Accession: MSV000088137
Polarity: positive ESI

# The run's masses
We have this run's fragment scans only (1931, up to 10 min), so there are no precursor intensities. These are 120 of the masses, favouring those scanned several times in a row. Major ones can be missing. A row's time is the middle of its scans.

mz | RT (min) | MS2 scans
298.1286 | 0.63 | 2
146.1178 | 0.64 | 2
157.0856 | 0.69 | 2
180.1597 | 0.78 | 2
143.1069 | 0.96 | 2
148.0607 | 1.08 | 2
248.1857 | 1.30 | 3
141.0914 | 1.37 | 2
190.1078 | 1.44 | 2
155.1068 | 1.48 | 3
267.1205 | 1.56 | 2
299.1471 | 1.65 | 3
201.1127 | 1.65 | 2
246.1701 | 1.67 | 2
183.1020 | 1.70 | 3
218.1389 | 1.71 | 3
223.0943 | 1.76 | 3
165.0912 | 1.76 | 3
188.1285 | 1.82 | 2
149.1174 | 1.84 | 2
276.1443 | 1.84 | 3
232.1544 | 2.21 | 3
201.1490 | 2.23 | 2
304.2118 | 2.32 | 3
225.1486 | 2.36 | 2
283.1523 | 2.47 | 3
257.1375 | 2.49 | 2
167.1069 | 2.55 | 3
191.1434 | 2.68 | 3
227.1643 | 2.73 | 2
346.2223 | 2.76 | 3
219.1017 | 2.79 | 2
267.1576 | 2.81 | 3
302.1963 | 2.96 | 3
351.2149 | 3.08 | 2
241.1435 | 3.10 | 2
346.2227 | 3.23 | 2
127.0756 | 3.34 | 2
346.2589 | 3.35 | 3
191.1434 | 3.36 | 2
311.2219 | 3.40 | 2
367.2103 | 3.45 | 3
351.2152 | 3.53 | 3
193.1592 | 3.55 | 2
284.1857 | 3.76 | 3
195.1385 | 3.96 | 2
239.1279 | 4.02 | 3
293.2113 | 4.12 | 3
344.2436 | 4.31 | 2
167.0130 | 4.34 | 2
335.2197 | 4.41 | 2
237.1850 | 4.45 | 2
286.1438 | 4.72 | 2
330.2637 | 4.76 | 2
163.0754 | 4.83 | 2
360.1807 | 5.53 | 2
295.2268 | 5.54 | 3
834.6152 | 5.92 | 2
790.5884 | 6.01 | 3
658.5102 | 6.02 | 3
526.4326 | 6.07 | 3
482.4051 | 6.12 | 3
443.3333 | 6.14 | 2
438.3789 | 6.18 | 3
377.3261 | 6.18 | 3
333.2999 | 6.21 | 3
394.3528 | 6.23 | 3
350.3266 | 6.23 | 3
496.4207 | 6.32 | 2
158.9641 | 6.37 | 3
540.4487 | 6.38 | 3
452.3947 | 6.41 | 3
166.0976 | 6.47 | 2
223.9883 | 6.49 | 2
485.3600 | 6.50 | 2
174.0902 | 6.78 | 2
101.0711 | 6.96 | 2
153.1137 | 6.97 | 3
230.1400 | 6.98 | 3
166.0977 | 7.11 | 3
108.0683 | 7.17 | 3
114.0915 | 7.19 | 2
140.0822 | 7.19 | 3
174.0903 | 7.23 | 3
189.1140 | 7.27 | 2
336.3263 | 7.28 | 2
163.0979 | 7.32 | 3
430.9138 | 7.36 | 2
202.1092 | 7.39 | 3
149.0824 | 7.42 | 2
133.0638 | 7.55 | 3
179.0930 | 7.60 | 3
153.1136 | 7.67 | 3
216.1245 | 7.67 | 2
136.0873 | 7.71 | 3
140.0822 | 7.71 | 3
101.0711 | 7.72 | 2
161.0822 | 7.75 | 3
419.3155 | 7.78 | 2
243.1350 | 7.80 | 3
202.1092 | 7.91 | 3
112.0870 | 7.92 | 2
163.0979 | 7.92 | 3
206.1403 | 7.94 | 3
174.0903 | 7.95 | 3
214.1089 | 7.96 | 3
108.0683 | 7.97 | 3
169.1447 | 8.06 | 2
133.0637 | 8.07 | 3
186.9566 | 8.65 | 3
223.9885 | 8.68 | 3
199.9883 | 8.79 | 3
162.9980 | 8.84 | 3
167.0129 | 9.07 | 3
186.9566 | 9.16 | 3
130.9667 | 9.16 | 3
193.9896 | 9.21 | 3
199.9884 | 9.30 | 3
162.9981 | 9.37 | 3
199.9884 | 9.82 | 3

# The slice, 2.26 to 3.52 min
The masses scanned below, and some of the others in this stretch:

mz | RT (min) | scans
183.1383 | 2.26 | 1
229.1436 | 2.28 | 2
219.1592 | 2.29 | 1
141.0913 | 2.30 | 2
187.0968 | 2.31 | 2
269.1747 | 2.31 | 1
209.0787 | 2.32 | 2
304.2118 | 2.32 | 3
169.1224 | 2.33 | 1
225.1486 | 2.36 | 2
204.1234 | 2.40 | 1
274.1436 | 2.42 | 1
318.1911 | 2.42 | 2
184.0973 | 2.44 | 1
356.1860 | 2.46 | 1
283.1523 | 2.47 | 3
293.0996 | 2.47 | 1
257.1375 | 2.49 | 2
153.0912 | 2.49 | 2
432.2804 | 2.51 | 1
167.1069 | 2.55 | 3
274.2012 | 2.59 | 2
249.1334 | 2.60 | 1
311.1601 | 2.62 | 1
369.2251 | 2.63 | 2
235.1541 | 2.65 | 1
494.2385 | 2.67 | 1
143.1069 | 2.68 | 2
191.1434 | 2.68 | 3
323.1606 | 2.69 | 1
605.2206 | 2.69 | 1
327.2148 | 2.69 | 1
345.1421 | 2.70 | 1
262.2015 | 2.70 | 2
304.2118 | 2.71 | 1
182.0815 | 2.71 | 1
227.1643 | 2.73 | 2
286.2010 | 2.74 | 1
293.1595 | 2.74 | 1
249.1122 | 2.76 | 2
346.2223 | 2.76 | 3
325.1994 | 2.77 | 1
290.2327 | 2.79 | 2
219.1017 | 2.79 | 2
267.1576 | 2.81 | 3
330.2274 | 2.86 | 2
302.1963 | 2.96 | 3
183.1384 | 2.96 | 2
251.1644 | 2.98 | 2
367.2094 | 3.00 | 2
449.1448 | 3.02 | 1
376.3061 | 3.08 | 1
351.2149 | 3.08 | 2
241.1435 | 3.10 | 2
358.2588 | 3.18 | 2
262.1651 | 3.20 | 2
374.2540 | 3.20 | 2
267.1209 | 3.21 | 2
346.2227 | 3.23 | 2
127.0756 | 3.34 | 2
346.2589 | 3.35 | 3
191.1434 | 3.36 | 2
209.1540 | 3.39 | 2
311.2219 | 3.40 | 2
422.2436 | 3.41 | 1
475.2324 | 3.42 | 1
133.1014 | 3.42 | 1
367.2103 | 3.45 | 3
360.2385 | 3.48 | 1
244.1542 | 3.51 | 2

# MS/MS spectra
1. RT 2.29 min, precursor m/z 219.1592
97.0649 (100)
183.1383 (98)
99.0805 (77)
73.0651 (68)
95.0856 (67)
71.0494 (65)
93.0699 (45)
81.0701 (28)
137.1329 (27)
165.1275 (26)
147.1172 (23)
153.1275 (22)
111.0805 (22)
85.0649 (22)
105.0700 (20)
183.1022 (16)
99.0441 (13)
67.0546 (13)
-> Formula only (level 4): C11H22O4, [M+H]+.
Annotated peaks:
- 67.0546 = C5H7+
- 71.0494 = C4H7O+
- 73.0651 = C4H9O+
- 81.0701 = C6H9+
- 85.0649 = C5H9O+
- 93.0699 = C7H9+
- 95.0856 = C7H11+
- 97.0649 = C6H9O+
- 99.0441 = C5H7O2+
- 99.0805 = C6H11O+
- 105.0700 = C8H9+
- 111.0805 = C7H11O+
- 137.1329 = C10H17+
- 147.1172 = C11H15+
- 153.1275 = C10H17O+
- 165.1275 = C11H17O+ (3 H2O lost)
- 183.1383 = C11H19O2+ (2 H2O lost)

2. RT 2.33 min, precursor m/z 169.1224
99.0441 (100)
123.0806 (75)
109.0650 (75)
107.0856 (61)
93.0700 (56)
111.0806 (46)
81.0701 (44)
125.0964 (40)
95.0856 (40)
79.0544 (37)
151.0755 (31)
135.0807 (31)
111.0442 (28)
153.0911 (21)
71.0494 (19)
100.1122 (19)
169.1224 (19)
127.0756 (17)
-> Ion C10H17O2+, likely [M+H]+ of C10H16O2; structure open.
Annotated peaks:
- 71.0494 = C4H7O+ (C6H10O lost)
- 79.0544 = C6H7+ (C4H10O2 lost)
- 81.0701 = C6H9+ (C4H8O2 lost)
- 93.0700 = C7H9+ (C3H8O2 lost)
- 95.0856 = C7H11+ (C3H6O2 lost)
- 99.0441 = C5H7O2+ (C5H10 lost)
- 107.0856 = C8H11+ (C2H6O2 lost)
- 109.0650 = C7H9O+ (C3H8O lost)
- 111.0442 = C6H7O2+ (C4H10 lost)
- 111.0806 = C7H11O+ (C3H6O lost)
- 123.0806 = C8H11O+ (C2H6O lost)
- 125.0964 = C8H13O+ (C2H4O lost)
- 127.0756 = C7H11O2+ (C3H6 lost)
- 135.0807 = C9H11O+
- 153.0911 = C9H13O2+ (CH4 lost)
- 169.1224 = precursor

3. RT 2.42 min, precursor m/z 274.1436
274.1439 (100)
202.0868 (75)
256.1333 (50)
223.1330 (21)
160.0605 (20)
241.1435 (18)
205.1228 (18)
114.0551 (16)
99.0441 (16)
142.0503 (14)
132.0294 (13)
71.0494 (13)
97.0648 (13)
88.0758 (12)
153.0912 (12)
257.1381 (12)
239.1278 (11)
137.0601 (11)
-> Ion formula C16H20NO3+; adduct and structure open.
Annotated peaks:
- 71.0494 = C4H7O+
- 88.0758 = C4H10NO+
- 97.0648 = C6H9O+
- 99.0441 = C5H7O2+
- 114.0551 = C5H8NO2+
- 137.0601 = C8H9O2+
- 142.0503 = C6H8NO3+
- 153.0912 = C9H13O2+
- 202.0868 = C12H12NO2+ (C4H8O lost)
- 205.1228 = C13H17O2+ (C3H3NO lost)
- 256.1333 = C16H18NO2+ (H2O lost)
- 274.1439 = precursor
Chance of each structure:
- 7% Edulinine, COc1c(CC(O)C(C)(C)O)c(=O)n(C)c2ccccc12 as [M+H-H2O]+
- 5% Orijanone, COc1c(CC(=O)C(C)C)c(=O)n(C)c2ccccc12 as [M+H]+
- 3% COc1c2c(nc3c(C)cccc13)OC(C(C)(C)O)C2 as [M+H]+ (in silico)
- 85% none of these

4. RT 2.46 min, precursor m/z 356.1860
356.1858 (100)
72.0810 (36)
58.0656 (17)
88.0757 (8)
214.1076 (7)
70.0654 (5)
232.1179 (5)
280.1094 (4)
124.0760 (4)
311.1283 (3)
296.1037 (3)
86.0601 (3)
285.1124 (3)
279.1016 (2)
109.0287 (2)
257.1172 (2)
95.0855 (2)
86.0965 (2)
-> Ion formula C21H26NO4+; adduct and structure open.
Annotated peaks:
- 58.0656 = C3H8N+
- 70.0654 = C4H8N+
- 72.0810 = C4H10N+
- 86.0601 = C4H8NO+
- 86.0965 = C5H12N+
- 88.0757 = C4H10NO+
- 95.0855 = C7H11+
- 109.0287 = C6H5O2+
- 124.0760 = C7H10NO+
- 214.1076 = C10H16NO4+
- 257.1172 = C16H17O3+ (C5H9NO lost)
- 279.1016 = C18H15O3+
- 280.1094 = C18H16O3+•
- 285.1124 = C17H17O4+ (C4H9N lost)
- 311.1283 = C19H19O4+ (C2H7N lost)
- 356.1858 = precursor

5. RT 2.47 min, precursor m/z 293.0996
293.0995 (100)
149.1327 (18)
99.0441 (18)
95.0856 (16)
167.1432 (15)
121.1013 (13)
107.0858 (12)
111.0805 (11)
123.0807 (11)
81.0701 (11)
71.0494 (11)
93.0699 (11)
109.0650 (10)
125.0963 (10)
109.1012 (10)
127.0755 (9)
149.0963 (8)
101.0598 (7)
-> Ion formula C13H18NaO6+; adduct and structure open. Another ion of the same compound would help confirm this.
Annotated peaks:
- 71.0494 = C4H7O+
- 81.0701 = C6H9+
- 93.0699 = C7H9+
- 95.0856 = C7H11+
- 99.0441 = C5H7O2+
- 101.0598 = C5H9O2+
- 107.0858 = C8H11+
- 109.0650 = C7H9O+
- 109.1012 = C8H13+
- 111.0805 = C7H11O+
- 121.1013 = C9H13+
- 123.0807 = C8H11O+
- 125.0963 = C8H13O+
- 127.0755 = C7H11O2+
- 149.0963 = C10H13O+
- 293.0995 = precursor

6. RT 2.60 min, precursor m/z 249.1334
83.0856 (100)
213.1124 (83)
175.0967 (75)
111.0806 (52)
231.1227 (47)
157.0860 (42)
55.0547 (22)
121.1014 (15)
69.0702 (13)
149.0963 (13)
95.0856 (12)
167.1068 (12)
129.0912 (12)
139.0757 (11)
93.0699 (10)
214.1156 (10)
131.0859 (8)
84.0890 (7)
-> A weak lead: MG 8:1;O2, C11H20O6, [M+H]+.
Annotated peaks:
- 55.0547 = C4H7+
- 69.0702 = C5H9+
- 83.0856 = C6H11+
- 93.0699 = C7H9+
- 95.0856 = C7H11+
- 111.0806 = C7H11O+
- 121.1014 = C9H13+
- 129.0912 = C7H13O2+
- 131.0859 = C10H11+
- 139.0757 = C8H11O2+
- 149.0963 = C10H13O+
- 157.0860 = C8H13O3+ (C3H8O3 lost)
- 167.1068 = C10H15O2+
- 175.0967 = C8H15O4+ (C3H6O2 lost)
- 213.1124 = C11H17O4+ (2 H2O lost)
- 231.1227 = C11H19O5+ (H2O lost)

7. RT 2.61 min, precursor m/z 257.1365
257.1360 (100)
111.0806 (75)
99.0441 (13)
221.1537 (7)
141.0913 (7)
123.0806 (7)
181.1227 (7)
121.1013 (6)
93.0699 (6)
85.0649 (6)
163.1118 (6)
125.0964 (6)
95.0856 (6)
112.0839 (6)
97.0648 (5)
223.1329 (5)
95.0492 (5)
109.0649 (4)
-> Tentative composition C11H22NaO5+. Another ion of the same compound would help confirm this.
Annotated peaks:
- 85.0649 = C5H9O+
- 93.0699 = C7H9+
- 95.0492 = C6H7O+
- 95.0856 = C7H11+
- 97.0648 = C6H9O+
- 99.0441 = C5H7O2+
- 109.0649 = C7H9O+
- 111.0806 = C7H11O+
- 121.1013 = C9H13+
- 123.0806 = C8H11O+
- 125.0964 = C8H13O+
- 141.0913 = C8H13O2+
- 163.1118 = C11H15O+
- 181.1227 = C11H17O2+
- 257.1360 = precursor

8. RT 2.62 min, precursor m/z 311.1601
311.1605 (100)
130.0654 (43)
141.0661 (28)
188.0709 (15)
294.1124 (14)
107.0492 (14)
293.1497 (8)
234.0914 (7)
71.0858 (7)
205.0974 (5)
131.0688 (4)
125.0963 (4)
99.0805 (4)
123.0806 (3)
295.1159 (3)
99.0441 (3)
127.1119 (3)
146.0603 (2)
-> Ion C15H23N2O5+, likely [M+H]+ of C15H22N2O5; structure open. A better scan would help confirm this.
Annotated peaks:
- 71.0858 = C5H11+
- 99.0441 = C5H7O2+
- 99.0805 = C6H11O+
- 107.0492 = C7H7O+
- 123.0806 = C8H11O+
- 125.0963 = C8H13O+
- 127.1119 = C8H15O+
- 130.0654 = C9H8N+
- 141.0661 = C6H9N2O2+
- 146.0603 = C9H8NO+
- 205.0974 = C11H13N2O2+
- 293.1497 = C15H21N2O4+ (H2O lost)
- 311.1605 = precursor

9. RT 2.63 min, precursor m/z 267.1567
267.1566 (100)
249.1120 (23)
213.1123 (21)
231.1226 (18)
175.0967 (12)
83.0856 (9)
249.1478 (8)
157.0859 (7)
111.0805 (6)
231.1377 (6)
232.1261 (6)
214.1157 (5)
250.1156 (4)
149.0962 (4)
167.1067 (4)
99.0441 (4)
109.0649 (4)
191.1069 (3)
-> Tentative composition C13H24NaO4+. A better scan would help confirm this.

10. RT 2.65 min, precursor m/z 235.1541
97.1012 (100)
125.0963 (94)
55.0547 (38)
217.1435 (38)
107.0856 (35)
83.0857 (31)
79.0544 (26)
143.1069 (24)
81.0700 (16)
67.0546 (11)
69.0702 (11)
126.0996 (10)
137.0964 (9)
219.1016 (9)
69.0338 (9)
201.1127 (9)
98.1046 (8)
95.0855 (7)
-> A weak lead: MG 8:0;O, C11H22O5, [M+H]+.
Annotated peaks:
- 55.0547 = C4H7+
- 67.0546 = C5H7+
- 69.0338 = C4H5O+
- 69.0702 = C5H9+
- 79.0544 = C6H7+
- 81.0700 = C6H9+
- 83.0857 = C6H11+
- 95.0855 = C7H11+
- 97.1012 = C7H13+
- 107.0856 = C8H11+
- 125.0963 = C8H13O+
- 137.0964 = C9H13O+
- 143.1069 = C8H15O2+ (C3H8O3 lost)
- 201.1127 = C10H17O4+
- 217.1435 = C11H21O4+ (H2O lost)

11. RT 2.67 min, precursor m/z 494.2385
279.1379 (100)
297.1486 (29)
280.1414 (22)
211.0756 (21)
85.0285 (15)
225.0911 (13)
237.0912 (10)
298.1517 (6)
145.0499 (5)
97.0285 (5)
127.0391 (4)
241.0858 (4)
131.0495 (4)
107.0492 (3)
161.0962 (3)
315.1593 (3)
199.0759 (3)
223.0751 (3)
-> Ion C25H36NO9+, likely [M+NH4]+ of C25H32O9; structure open.

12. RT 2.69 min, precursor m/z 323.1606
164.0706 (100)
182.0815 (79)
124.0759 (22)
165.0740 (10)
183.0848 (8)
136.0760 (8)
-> Tentative composition C16H23N2O5+.
Annotated peaks:
- 124.0759 = C7H10NO+
- 136.0760 = C8H10NO+
- 164.0706 = C9H10NO2+
- 182.0815 = C9H12NO3+

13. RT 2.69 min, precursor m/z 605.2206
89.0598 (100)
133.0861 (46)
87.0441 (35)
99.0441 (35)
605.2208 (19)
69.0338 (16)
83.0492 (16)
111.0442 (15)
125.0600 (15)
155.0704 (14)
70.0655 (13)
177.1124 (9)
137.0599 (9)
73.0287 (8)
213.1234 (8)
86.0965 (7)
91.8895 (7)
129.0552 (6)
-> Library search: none. Formula: undetermined. Small ions: 155.0704 C8H11O3+, 137.0599 C8H9O2+, 133.0861 C6H13O3+, 129.0552 C6H9O3+, 125.0600 C7H9O2+, 111.0442 C6H7O2+, 99.0441 C5H7O2+, 89.0598 C4H9O2+, 87.0441 C4H7O2+, 86.0965 C5H12N+, 83.0492 C5H7O+, 73.0287 C3H5O2+, 70.0655 C4H8N+, 69.0338 C4H5O+. Commonly read as 133.0861 (polyethylene glycol unit), 89.0598 (polyethylene glycol unit), though other structures fit.

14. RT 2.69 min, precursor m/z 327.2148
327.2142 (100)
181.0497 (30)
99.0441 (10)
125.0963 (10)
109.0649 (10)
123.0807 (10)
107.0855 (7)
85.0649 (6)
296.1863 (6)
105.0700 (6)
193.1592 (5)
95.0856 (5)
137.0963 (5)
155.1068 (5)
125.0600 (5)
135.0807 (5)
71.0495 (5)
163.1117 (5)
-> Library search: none. Formula: undetermined. Small ions: 163.1117 C11H15O+, 155.1068 C9H15O2+, 125.0963 C8H13O+, 125.0600 C7H9O2+, 123.0807 C8H11O+, 109.0649 C7H9O+, 107.0855 C8H11+, 105.0700 C8H9+, 99.0441 C5H7O2+, 95.0856 C7H11+, 85.0649 C5H9O+, 71.0495 C4H7O+.

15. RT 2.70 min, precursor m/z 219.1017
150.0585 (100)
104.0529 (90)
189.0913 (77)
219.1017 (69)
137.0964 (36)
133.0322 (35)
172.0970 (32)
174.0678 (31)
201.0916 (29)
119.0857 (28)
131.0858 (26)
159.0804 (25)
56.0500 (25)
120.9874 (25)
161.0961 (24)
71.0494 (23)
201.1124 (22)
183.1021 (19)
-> Ion formula C13H15O3+; adduct and structure open.
Annotated peaks:
- 71.0494 = C4H7O+
- 119.0857 = C9H11+
- 131.0858 = C10H11+ (C3H4O3 lost)
- 137.0964 = C9H13O+ (C4H2O2 lost)
- 159.0804 = C11H11O+ (C2H4O2 lost)
- 161.0961 = C11H13O+ (C2H2O2 lost)
- 174.0678 = C11H10O2+•
- 189.0913 = C12H13O2+ (CH2O lost)
- 201.0916 = C13H13O2+ (H2O lost)
- 219.1017 = precursor

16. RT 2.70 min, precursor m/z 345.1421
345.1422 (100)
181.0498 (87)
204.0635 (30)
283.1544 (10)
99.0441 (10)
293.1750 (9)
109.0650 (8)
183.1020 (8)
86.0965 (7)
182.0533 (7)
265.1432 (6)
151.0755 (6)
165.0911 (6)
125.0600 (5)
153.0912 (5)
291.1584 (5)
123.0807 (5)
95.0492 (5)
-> Ion C16H22N2NaO5+, likely [M+Na]+ of C16H22N2O5; structure open. A better scan would help confirm this.
Annotated peaks:
- 86.0965 = C5H12N+
- 95.0492 = C6H7O+
- 99.0441 = C5H7O2+
- 109.0650 = C7H9O+
- 123.0807 = C8H11O+
- 125.0600 = C7H9O2+
- 151.0755 = C9H11O2+
- 153.0912 = C9H13O2+
- 165.0911 = C10H13O2+
- 181.0498 = C9H9O4+
- 183.1020 = C10H15O3+
- 204.0635 = C9H11NNaO3+
- 265.1432 = C15H21O4+ (CHN2NaO lost)
- 345.1422 = precursor

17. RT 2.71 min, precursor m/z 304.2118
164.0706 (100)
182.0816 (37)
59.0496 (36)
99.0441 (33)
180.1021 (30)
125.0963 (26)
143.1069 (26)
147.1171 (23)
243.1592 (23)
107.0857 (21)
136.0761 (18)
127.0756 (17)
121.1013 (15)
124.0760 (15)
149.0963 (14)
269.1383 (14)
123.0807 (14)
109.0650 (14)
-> Tentative composition C15H30NO5+. A better scan would help confirm this.
Annotated peaks:
- 59.0496 = C3H7O+
- 99.0441 = C5H7O2+
- 107.0857 = C8H11+
- 109.0650 = C7H9O+
- 121.1013 = C9H13+
- 123.0807 = C8H11O+
- 125.0963 = C8H13O+
- 127.0756 = C7H11O2+
- 143.1069 = C8H15O2+
- 147.1171 = C11H15+
- 149.0963 = C10H13O+
- 164.0706 = C9H10NO2+
- 243.1592 = C13H23O4+ (C2H7NO lost)

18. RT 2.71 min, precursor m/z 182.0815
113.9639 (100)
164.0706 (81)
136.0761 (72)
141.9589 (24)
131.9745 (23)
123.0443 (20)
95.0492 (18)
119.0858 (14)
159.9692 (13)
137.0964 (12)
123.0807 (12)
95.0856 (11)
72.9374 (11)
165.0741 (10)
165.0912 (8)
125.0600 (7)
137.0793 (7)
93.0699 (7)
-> Ion C9H12NO3+, likely [M+H]+ of C9H11NO3; structure open.
Annotated peaks:
- 93.0699 = C7H9+ (C2H3NO3 lost)
- 95.0492 = C6H7O+ (C3H5NO2 lost)
- 95.0856 = C7H11+ (C2HNO3 lost)
- 123.0443 = C7H7O2+ (C2H5NO lost)
- 123.0807 = C8H11O+ (CHNO2 lost)
- 125.0600 = C7H9O2+ (C2H3NO lost)
- 136.0761 = C8H10NO+ (CH2O2 lost)
- 164.0706 = C9H10NO2+ (H2O lost)

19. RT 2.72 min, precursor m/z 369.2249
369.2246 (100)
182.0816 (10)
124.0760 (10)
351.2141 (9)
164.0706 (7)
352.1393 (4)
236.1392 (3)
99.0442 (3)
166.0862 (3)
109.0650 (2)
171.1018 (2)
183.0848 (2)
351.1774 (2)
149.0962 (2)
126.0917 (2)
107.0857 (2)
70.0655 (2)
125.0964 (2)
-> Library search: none. Formula: undetermined. Mass differences fit H2O to 351.2141. Small ions: 171.1018 C9H15O3+, 149.0962 C10H13O+, 126.0917 C7H12NO+, 125.0964 C8H13O+, 124.0760 C7H10NO+, 109.0650 C7H9O+, 107.0857 C8H11+, 99.0442 C5H7O2+, 70.0655 C4H8N+. Commonly read as 70.0655 (proline immonium), though other structures fit.

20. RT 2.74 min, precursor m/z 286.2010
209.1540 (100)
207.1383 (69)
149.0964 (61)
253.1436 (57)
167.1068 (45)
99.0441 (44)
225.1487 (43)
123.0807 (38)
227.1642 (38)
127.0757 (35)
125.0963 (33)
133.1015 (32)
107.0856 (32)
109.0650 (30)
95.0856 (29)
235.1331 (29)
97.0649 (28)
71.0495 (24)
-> Tentative composition C15H28NO4+.
Annotated peaks:
- 71.0495 = C4H7O+
- 95.0856 = C7H11+
- 97.0649 = C6H9O+
- 99.0441 = C5H7O2+
- 107.0856 = C8H11+
- 109.0650 = C7H9O+
- 123.0807 = C8H11O+
- 125.0963 = C8H13O+
- 127.0757 = C7H11O2+
- 133.1015 = C10H13+
- 149.0964 = C10H13O+
- 167.1068 = C10H15O2+
- 207.1383 = C13H19O2+
- 209.1540 = C13H21O2+ (C2H7NO2 lost)
- 225.1487 = C13H21O3+ (C2H7NO lost)
- 227.1642 = C13H23O3+ (C2H5NO lost)

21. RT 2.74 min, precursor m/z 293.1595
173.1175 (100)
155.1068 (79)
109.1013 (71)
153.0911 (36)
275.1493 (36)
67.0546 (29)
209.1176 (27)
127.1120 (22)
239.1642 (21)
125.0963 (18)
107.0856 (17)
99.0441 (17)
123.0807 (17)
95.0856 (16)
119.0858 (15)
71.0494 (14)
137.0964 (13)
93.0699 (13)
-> A weak lead: MG 10:1;O3, C13H24O7, [M+H]+.
Annotated peaks:
- 67.0546 = C5H7+
- 71.0494 = C4H7O+
- 93.0699 = C7H9+
- 95.0856 = C7H11+
- 99.0441 = C5H7O2+
- 107.0856 = C8H11+
- 109.1013 = C8H13+
- 119.0858 = C9H11+
- 123.0807 = C8H11O+
- 125.0963 = C8H13O+
- 127.1120 = C8H15O+
- 137.0964 = C9H13O+
- 153.0911 = C9H13O2+
- 155.1068 = C9H15O2+
- 173.1175 = C9H17O3+
- 209.1176 = C12H17O3+
- 275.1493 = C13H23O6+ (H2O lost)

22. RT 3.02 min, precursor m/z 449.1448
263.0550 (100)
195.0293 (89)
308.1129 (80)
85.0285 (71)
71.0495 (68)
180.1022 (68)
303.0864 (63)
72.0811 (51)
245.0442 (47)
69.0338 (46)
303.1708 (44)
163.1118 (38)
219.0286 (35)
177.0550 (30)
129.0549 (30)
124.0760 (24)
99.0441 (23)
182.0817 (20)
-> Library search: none. Formula: undetermined. Mass differences fit C6H10O4 to 303.0864. Small ions: 163.1118 C11H15O+, 129.0549 C6H9O3+, 124.0760 C7H10NO+, 99.0441 C5H7O2+, 85.0285 C4H5O2+, 72.0811 C4H10N+, 71.0495 C4H7O+, 69.0338 C4H5O+.

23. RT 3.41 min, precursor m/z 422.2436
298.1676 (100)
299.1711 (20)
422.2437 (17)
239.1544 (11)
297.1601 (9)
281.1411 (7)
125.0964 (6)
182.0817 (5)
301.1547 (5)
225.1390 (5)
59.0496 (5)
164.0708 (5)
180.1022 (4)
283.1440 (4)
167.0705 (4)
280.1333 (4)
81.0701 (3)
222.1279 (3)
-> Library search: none. Candidate ion formulas, none certain: C25H32N3O3+ 0.75. If right, neutral C25H31N3O3, [M+H]+. Assuming C25H32N3O3+: assigned product ions: 301.1547 C17H21N2O3+, 297.1601 C18H21N2O2+, 239.1544 C16H19N2+, 225.1390 C15H17N2+, 182.0817 C9H12NO3+, 180.1022 C10H14NO2+, 164.0708 C9H10NO2+, 125.0964 C8H13O+, 59.0496 C3H7O+.

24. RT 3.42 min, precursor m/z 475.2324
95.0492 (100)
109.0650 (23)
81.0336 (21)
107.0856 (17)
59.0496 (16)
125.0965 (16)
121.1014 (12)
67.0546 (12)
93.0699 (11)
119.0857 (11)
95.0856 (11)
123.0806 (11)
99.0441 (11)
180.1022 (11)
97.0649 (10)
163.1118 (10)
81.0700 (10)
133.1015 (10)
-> Ion C26H35O8+, likely [M+H]+ of C26H34O8; structure open.
Annotated peaks:
- 59.0496 = C3H7O+
- 67.0546 = C5H7+
- 81.0336 = C5H5O+
- 81.0700 = C6H9+
- 93.0699 = C7H9+
- 95.0492 = C6H7O+
- 95.0856 = C7H11+
- 97.0649 = C6H9O+
- 99.0441 = C5H7O2+
- 107.0856 = C8H11+
- 109.0650 = C7H9O+
- 119.0857 = C9H11+
- 121.1014 = C9H13+
- 123.0806 = C8H11O+
- 125.0965 = C8H13O+
- 133.1015 = C10H13+
- 163.1118 = C11H15O+

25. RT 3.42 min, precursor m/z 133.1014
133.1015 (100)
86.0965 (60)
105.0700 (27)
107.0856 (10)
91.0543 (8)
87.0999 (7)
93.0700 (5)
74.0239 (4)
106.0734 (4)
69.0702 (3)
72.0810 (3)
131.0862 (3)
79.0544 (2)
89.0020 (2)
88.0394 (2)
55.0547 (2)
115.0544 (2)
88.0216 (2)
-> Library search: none. Formula: undetermined. Mass differences fit C2H4 to 105.0700, C3H6 to 91.0543. Small ions: 107.0856 C8H11+, 105.0700 C8H9+, 93.0700 C7H9+, 91.0543 C7H7+.

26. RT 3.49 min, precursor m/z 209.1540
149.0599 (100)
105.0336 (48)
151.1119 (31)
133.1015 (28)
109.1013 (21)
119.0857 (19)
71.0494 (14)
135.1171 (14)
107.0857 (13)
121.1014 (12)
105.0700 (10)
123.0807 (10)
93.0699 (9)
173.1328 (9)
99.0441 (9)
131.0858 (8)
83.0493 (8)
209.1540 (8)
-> Ion C13H21O2+, likely [M+H]+ of C13H20O2; structure open.
Annotated peaks:
- 71.0494 = C4H7O+
- 83.0493 = C5H7O+
- 93.0699 = C7H9+
- 99.0441 = C5H7O2+
- 105.0336 = C7H5O+
- 105.0700 = C8H9+
- 107.0857 = C8H11+
- 109.1013 = C8H13+
- 119.0857 = C9H11+ (C4H10O2 lost)
- 121.1014 = C9H13+ (C4H8O2 lost)
- 123.0807 = C8H11O+ (C5H10O lost)
- 131.0858 = C10H11+
- 133.1015 = C10H13+ (C3H8O2 lost)
- 135.1171 = C10H15+ (C3H6O2 lost)
- 151.1119 = C10H15O+ (C3H6O lost)
- 173.1328 = C13H17+ (2 H2O lost)
- 209.1540 = precursor
Chance of each structure for C13H20O2 [M+H]+:
- 13% CC(=O)C=CC12OC1(C)CCCC2(C)C
- 6% CC1=CC(=O)CC(C)(C)C1C=CC(C)O
- 81% none of these

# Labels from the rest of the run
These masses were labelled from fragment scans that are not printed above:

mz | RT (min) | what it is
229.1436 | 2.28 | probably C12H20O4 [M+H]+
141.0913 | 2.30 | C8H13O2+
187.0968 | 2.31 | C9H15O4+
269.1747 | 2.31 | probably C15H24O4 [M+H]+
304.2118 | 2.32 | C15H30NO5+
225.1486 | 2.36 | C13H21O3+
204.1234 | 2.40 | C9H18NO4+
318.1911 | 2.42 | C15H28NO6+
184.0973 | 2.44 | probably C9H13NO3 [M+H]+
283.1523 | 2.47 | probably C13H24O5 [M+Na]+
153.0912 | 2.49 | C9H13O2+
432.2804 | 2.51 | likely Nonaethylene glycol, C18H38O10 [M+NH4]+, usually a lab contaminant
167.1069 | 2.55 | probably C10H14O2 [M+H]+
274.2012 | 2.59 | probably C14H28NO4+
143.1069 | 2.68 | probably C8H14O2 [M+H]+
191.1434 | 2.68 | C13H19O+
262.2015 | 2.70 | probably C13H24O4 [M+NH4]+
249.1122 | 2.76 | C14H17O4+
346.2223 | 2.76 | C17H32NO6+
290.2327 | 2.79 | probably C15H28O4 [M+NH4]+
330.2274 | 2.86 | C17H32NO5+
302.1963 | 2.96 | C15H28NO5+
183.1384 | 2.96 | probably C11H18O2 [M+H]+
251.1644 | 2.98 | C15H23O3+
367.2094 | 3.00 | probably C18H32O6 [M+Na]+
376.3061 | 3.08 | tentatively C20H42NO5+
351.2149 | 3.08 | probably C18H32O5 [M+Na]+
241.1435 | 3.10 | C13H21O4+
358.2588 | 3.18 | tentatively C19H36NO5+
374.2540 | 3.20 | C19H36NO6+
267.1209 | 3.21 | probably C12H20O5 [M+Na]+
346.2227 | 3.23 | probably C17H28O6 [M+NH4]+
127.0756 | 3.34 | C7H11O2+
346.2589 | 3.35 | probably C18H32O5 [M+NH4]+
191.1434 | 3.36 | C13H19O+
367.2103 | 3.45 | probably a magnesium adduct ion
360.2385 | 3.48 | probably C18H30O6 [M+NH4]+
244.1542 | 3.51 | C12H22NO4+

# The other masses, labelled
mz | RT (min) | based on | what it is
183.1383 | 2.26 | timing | probably [M+H-2H2O]+ of the molecule that gives 219.1592 (C11H22O4)
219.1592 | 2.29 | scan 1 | probably C11H22O4 [M+H]+
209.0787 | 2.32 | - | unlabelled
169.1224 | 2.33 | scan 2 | probably C10H16O2 [M+H]+
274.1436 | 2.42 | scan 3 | C16H20NO3+
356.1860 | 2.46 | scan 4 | C21H26NO4+
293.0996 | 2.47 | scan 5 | probably C13H18NaO6+
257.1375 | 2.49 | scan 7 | tentatively C11H22NaO5+
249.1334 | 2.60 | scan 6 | tentatively MG 8:1;O2, C11H20O6 [M+H]+
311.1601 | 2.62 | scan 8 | probably C15H22N2O5 [M+H]+
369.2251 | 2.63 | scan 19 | unlabelled
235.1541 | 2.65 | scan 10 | tentatively MG 8:0;O, C11H22O5 [M+H]+
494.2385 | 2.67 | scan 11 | probably C25H32O9 [M+NH4]+
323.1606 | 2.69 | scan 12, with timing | probably [M+H]+ of the molecule that gives 345.1421 (C16H22N2O5)
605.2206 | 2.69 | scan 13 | unlabelled
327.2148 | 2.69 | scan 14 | unlabelled
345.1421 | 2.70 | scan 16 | probably C16H22N2O5 [M+Na]+
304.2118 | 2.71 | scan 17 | tentatively C15H30NO5+
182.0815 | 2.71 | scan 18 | probably C9H11NO3 [M+H]+
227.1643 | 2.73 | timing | probably [M+H-H2O]+ of the molecule that gives 262.2015 (C13H24O4)
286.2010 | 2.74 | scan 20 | tentatively C15H28NO4+
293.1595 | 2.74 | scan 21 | tentatively MG 10:1;O3, C13H24O7 [M+H]+
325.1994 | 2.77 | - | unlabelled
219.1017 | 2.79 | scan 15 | C13H15O3+
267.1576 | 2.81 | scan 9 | tentatively C13H24NaO4+
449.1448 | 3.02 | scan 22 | unlabelled
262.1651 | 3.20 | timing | probably [M+NH4]+ of the molecule that gives 267.1209 (C12H20O5)
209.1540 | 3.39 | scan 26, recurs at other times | probably C13H20O2 [M+H]+ (perhaps background, or a peak's tail)
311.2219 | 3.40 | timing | probably [M+H-H2O]+ of the molecule that gives 346.2589 (C18H32O5)
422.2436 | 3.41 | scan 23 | unlabelled
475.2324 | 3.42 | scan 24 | probably C26H34O8 [M+H]+
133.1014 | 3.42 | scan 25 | unlabelled

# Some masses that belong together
- At 2.29 min, 2 masses probably come from one molecule, C11H22O4: 219.1592 [M+H]+ and 183.1383 [M+H-2H2O]+.
- At 2.70 min, 2 masses probably come from one molecule, C16H22N2O5: 345.1421 [M+Na]+ and 323.1606 [M+H]+.
- At 2.70 min, 2 masses probably come from one molecule, C13H24O4: 262.2015 [M+NH4]+ and 227.1643 [M+H-H2O]+.
- At 3.21 min, 2 masses probably come from one molecule, C12H20O5: 267.1209 [M+Na]+ and 262.1651 [M+NH4]+.
- At 3.35 min, 2 masses probably come from one molecule, C18H32O5: 346.2589 [M+NH4]+ and 311.2219 [M+H-H2O]+.